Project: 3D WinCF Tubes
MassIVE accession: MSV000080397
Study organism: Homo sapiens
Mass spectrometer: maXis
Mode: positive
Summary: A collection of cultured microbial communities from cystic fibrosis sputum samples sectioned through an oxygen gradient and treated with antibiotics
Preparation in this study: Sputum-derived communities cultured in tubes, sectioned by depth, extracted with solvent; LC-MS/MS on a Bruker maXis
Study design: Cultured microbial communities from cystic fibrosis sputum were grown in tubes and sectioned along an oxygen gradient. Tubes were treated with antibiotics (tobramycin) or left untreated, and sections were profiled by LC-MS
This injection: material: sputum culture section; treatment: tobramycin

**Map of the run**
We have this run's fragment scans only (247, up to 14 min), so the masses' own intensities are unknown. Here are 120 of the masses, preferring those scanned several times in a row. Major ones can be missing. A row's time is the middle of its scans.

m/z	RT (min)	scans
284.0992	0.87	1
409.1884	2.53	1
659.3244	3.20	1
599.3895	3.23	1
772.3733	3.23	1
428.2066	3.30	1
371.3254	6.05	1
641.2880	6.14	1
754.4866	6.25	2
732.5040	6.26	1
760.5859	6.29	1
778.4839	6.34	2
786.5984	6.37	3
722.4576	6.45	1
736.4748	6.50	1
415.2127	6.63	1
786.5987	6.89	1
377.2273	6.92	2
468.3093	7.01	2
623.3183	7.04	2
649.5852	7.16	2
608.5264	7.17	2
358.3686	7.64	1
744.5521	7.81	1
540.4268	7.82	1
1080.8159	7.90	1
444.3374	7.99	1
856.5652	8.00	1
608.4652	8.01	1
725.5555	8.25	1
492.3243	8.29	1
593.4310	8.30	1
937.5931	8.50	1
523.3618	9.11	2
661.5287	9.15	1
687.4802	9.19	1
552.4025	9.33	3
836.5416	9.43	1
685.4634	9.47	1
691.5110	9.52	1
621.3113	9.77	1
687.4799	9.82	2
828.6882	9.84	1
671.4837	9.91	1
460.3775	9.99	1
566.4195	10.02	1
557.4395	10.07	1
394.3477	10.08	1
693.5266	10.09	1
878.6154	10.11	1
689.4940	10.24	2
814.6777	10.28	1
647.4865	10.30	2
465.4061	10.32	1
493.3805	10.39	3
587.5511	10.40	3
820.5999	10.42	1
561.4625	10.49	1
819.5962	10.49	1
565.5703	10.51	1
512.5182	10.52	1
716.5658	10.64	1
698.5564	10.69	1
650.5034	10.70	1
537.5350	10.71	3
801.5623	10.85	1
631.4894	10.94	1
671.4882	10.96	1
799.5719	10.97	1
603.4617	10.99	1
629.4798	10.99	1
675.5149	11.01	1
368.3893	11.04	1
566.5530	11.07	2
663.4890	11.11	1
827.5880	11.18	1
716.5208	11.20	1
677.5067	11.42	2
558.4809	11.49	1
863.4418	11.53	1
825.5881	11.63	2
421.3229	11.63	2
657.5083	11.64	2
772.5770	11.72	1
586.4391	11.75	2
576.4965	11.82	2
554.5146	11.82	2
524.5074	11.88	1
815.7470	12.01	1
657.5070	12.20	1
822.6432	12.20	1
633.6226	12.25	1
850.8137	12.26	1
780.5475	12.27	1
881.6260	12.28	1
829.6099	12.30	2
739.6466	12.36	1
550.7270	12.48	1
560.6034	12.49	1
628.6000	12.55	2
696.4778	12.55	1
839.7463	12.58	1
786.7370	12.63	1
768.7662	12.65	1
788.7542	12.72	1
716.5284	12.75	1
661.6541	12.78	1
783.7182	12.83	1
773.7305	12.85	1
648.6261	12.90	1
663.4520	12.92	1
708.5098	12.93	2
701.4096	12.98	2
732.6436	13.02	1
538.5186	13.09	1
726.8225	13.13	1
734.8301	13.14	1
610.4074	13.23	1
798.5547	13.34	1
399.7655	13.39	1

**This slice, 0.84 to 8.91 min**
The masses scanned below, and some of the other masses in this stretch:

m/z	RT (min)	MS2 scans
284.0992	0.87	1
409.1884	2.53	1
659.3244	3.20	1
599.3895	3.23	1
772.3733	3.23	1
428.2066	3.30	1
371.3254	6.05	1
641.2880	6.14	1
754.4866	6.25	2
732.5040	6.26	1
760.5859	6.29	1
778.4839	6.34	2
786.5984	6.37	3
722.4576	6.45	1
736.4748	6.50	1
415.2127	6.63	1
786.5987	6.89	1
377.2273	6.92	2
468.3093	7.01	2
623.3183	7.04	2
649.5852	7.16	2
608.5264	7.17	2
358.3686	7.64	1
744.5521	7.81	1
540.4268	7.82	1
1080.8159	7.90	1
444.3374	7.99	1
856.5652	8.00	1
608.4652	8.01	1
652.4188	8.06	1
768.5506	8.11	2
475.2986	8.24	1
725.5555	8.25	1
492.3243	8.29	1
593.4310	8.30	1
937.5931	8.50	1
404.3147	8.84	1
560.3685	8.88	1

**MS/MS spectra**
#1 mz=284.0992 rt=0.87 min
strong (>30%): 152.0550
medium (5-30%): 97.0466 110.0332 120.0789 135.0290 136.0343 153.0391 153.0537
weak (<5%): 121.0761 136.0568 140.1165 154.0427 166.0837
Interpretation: Likely formula C10H13N5O5 ([M+H]+, ion C10H14N5O5+). Likely class: Purine nucleosides.
Chance of each structure for C10H13N5O5 [M+H]+:
- Guanosine, Nc1nc2c(ncn2C2OC(CO)C(O)C2O)c(=O)[nH]1 (0.42)
- none of these (0.58)
Peak assignments:
- 110.0332 = C4H4N3O+
- 140.1165 = C7H14N3+
- 153.0391 = C5H5N4O2+

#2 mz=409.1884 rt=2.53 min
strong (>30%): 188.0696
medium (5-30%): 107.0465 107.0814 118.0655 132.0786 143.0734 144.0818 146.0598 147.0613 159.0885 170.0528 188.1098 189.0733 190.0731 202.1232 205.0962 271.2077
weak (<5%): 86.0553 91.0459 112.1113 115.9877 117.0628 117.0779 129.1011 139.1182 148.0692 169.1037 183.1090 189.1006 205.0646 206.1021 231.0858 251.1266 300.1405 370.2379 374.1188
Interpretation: Likely formula C22H24N4O4 ([M+H]+, ion C22H25N4O4+).
Peak assignments:
- 107.0814 = C3H11N2O2+
- 112.1113 = C7H14N+
- 118.0655 = C8H8N+
- 129.1011 = C6H13N2O+
- 146.0598 = C9H8NO+
- 188.0696 = C11H10NO2+
- 189.1006 = C11H13N2O+
- 202.1232 = C13H16NO+
- 205.0962 = C11H13N2O2+

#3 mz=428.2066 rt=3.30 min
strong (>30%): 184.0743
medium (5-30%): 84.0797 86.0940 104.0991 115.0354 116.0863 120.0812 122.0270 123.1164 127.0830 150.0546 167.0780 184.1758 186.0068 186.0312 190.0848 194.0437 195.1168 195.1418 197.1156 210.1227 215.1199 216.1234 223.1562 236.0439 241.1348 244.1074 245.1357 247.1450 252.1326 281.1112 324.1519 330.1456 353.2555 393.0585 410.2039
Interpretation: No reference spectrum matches. Formula: undetermined. Precursor loses C12H20O10 to 104.0991. By mass alone: 123.1164 C9H15+, 120.0812 C8H10N+, 84.0797 C5H10N+.

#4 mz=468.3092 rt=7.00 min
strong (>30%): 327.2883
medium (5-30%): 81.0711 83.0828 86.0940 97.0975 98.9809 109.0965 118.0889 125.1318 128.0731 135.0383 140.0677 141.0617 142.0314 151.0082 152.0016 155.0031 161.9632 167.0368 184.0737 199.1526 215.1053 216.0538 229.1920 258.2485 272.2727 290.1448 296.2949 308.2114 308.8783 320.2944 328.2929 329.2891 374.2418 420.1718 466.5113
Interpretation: Composition C22H47NO7P+; not identified further. Likely class: Glycerophospholipids.
Peak assignments:
- 125.1318 = C9H17+
- 296.2949 = C19H38NO+
- 320.2944 = C21H38NO+
- 327.2883 = C20H39O3+
- 374.2418 = C19H37NO4P+

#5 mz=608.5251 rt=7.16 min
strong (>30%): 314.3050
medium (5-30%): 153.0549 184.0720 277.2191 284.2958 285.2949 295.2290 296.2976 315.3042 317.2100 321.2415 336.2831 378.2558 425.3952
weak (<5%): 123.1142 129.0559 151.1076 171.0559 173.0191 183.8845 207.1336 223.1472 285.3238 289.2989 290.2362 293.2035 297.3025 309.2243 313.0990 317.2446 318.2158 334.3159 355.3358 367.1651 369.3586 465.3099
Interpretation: Ion formula probably C37H70NO5+.
Peak assignments:
- 153.0549 = C8H9O3+
- 223.1472 = C17H19+
- 284.2958 = C18H38NO+
- 314.3050 = C19H40NO2+
- 315.3042 = C23H39+
- 317.2100 = C20H29O3+
- 317.2446 = C21H33O2+
- 321.2415 = C20H33O3+
- 425.3952 = C27H53O3+

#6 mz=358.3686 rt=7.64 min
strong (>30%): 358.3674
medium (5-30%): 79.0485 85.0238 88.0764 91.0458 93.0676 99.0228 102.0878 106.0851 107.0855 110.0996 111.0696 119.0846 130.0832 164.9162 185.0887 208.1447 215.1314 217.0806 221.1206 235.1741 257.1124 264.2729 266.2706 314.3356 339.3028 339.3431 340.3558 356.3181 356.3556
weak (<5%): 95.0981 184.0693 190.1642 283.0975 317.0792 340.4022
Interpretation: Ion formula probably C22H48NO2+.

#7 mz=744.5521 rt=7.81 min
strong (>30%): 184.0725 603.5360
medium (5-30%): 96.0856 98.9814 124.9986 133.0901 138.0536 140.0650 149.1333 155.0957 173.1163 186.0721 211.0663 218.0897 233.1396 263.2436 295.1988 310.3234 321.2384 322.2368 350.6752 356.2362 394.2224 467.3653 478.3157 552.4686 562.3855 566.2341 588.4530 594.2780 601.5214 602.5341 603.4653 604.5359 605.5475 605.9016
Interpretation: Composition C41H79NO8P+; not identified further. Likely class: Glycerophospholipids.
Peak assignments:
- 124.9986 = C2H6O4P+
- 138.0536 = C7H8NO2+
- 149.1333 = C11H17+
- 173.1163 = C9H17O3+
- 322.2368 = C19H32NO3+
- 467.3653 = C28H52O3P+
- 552.4686 = C30H67NO5P+
- 562.3855 = C29H57NO7P+
- 601.5214 = C39H69O4+
- 603.5360 = C39H71O4+
- 604.5359 = C35H75NO4P+
- 605.5475 = C39H73O4+

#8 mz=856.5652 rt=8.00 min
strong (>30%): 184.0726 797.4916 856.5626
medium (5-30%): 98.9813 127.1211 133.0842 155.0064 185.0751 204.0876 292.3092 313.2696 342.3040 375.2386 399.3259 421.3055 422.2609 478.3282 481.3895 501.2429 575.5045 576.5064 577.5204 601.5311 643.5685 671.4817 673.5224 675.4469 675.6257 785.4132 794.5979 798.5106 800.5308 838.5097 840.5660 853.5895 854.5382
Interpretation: Ion formula probably C44H84NNaO11P+. Another ion of the same compound would help confirm this.
Peak assignments:
- 399.3259 = C27H43O2+
- 575.5045 = C37H67O4+
- 577.5204 = C37H69O4+
- 643.5685 = C42H75O4+
- 675.6257 = C42H84NaO4+
- 797.4916 = C41H75NaO11P+ loss of C3H9N
- 856.5626 = precursor

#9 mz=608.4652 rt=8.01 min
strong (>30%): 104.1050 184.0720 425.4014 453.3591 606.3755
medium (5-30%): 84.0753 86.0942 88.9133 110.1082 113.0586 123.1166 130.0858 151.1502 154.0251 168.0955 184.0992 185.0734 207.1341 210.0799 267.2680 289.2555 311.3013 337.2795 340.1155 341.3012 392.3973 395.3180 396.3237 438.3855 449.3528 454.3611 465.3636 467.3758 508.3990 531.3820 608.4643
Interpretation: Likely formula C32H66NO7P ([M+H]+, ion C32H67NO7P+). Likely class: Glycerophospholipids.
Peak assignments:
- 113.0586 = C6H9O2+
- 123.1166 = C9H15+
- 130.0858 = C6H12NO2+
- 154.0251 = C3H9NO4P+
- 267.2680 = C18H35O+
- 341.3012 = C21H41O3+
- 396.3237 = C20H47NO4P+
- 531.3820 = C29H56O6P+
- 608.4643 = precursor

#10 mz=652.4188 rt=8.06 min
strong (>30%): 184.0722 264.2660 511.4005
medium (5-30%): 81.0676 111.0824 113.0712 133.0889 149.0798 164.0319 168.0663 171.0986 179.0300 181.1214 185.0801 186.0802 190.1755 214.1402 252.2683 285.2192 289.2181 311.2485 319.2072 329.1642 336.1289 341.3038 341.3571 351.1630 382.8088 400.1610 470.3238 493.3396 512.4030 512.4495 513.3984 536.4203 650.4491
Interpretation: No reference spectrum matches. Formula: undetermined. Precursor loses C2H8NO4P to 511.4005. By mass alone: 113.0712 C5H9N2O+.

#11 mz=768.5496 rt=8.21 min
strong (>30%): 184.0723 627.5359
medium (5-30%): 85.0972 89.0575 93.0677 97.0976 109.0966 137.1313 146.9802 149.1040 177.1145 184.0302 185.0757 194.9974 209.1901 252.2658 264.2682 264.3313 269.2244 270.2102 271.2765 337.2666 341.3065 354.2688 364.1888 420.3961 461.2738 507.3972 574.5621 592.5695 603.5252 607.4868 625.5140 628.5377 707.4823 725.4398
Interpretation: Ion formula probably C43H79NO8P+. Likely class: Glycerophospholipids.
Peak assignments:
- 137.1313 = C10H17+
- 209.1901 = C14H25O+
- 252.2658 = C17H34N+
- 264.2682 = C18H34N+
- 269.2244 = C20H29+
- 507.3972 = C31H56O3P+
- 627.5359 = C41H71O4+

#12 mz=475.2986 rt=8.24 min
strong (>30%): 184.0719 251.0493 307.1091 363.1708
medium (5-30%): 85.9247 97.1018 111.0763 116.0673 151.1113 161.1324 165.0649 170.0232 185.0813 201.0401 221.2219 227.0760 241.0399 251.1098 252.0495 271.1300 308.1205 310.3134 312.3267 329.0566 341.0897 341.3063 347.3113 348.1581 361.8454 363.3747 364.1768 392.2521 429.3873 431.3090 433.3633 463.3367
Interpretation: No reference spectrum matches. Formula: undetermined. Precursor loses CO2 to 431.3090. By mass alone: 161.1324 C12H17+, 97.1018 C7H13+.

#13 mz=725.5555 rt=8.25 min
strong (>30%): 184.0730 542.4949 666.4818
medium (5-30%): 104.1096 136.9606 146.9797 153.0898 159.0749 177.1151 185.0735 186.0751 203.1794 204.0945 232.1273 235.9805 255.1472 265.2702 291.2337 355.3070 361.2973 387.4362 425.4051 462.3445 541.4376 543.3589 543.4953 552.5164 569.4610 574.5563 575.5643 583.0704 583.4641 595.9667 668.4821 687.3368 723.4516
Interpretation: A weak lead: SM 36:3;O3, C41H79N2O7P, [M+H-H2O]+.
Peak assignments:
- 153.0898 = C9H13O2+
- 159.0749 = C6H11N2O3+
- 203.1794 = C15H23+
- 425.4051 = C26H53N2O2+
- 541.4376 = C32H62O4P+
- 552.5164 = C38H66NO+
- 569.4610 = C29H66N2O6P+
- 574.5563 = C38H72NO2+
- 666.4818 = C38H69NO6P+ loss of C3H9N

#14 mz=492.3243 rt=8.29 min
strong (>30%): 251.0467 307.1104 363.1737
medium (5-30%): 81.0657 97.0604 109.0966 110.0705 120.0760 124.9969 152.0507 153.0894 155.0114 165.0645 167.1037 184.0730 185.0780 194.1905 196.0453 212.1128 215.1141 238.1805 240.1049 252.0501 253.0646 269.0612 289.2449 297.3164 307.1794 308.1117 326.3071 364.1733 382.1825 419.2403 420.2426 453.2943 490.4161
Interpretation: Ion formula probably C28H47NO4P+. Another ion of the same compound would help confirm this.
Peak assignments:
- 194.1905 = C13H24N+
- 297.3164 = C20H41O+
- 307.1104 = C16H20O4P+
- 363.1737 = C20H28O4P+

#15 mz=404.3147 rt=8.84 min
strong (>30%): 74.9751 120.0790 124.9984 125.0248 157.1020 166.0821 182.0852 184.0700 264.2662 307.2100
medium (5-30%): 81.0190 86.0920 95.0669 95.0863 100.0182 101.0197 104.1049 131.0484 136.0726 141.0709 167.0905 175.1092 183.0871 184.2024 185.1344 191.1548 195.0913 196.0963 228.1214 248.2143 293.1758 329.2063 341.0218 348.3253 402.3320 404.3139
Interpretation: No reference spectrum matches. Formula: undetermined. By mass alone: 95.0863 C7H11+.

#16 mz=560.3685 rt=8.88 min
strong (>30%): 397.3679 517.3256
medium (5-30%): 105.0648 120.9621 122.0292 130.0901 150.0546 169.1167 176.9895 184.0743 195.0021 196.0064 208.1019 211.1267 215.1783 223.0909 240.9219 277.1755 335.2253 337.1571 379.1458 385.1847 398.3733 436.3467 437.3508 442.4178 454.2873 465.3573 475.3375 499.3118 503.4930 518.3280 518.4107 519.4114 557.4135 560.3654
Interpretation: A weak lead: LPE 22:0, C27H56NO7P, [M+Na]+.
Peak assignments:
- 150.0546 = C8H8NO2+
- 195.0021 = C3H9NaO6P+
- 215.1783 = C16H23+
- 397.3679 = C25H49O3+
- 499.3118 = C25H49NaO6P+ loss of C2H7NO
- 517.3256 = C25H51NaO7P+ loss of C2H5N
- 560.3654 = precursor

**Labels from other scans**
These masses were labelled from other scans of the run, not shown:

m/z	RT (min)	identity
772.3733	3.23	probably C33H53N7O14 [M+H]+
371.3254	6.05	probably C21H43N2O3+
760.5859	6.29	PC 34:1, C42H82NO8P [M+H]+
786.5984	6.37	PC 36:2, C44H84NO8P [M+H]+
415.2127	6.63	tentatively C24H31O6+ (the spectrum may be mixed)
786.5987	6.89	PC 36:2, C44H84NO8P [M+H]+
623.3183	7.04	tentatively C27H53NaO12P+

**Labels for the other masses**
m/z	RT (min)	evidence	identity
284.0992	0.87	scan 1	probably C10H13N5O5 [M+H]+
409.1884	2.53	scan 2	probably C22H24N4O4 [M+H]+
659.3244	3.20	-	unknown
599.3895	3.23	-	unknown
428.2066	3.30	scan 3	unknown
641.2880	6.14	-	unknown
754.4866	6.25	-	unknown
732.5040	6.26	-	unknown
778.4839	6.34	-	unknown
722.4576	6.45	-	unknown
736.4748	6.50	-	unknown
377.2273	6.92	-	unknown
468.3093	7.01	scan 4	C22H47NO7P+
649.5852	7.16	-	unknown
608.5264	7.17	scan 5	tentatively C37H70NO5+
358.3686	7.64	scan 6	tentatively C22H48NO2+
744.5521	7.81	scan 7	C41H79NO8P+
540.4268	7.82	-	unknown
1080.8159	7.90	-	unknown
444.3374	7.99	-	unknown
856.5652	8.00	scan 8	tentatively C44H84NNaO11P+
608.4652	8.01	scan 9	probably C32H66NO7P [M+H]+
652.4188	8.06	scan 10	unknown
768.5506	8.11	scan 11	tentatively C43H79NO8P+
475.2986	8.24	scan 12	unknown
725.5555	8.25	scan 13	tentatively SM 36:3;O3, C41H79N2O7P [M+H-H2O]+
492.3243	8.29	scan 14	tentatively C28H47NO4P+
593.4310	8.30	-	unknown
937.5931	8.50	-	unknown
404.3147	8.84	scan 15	unknown
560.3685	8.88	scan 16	tentatively LPE 22:0, C27H56NO7P [M+Na]+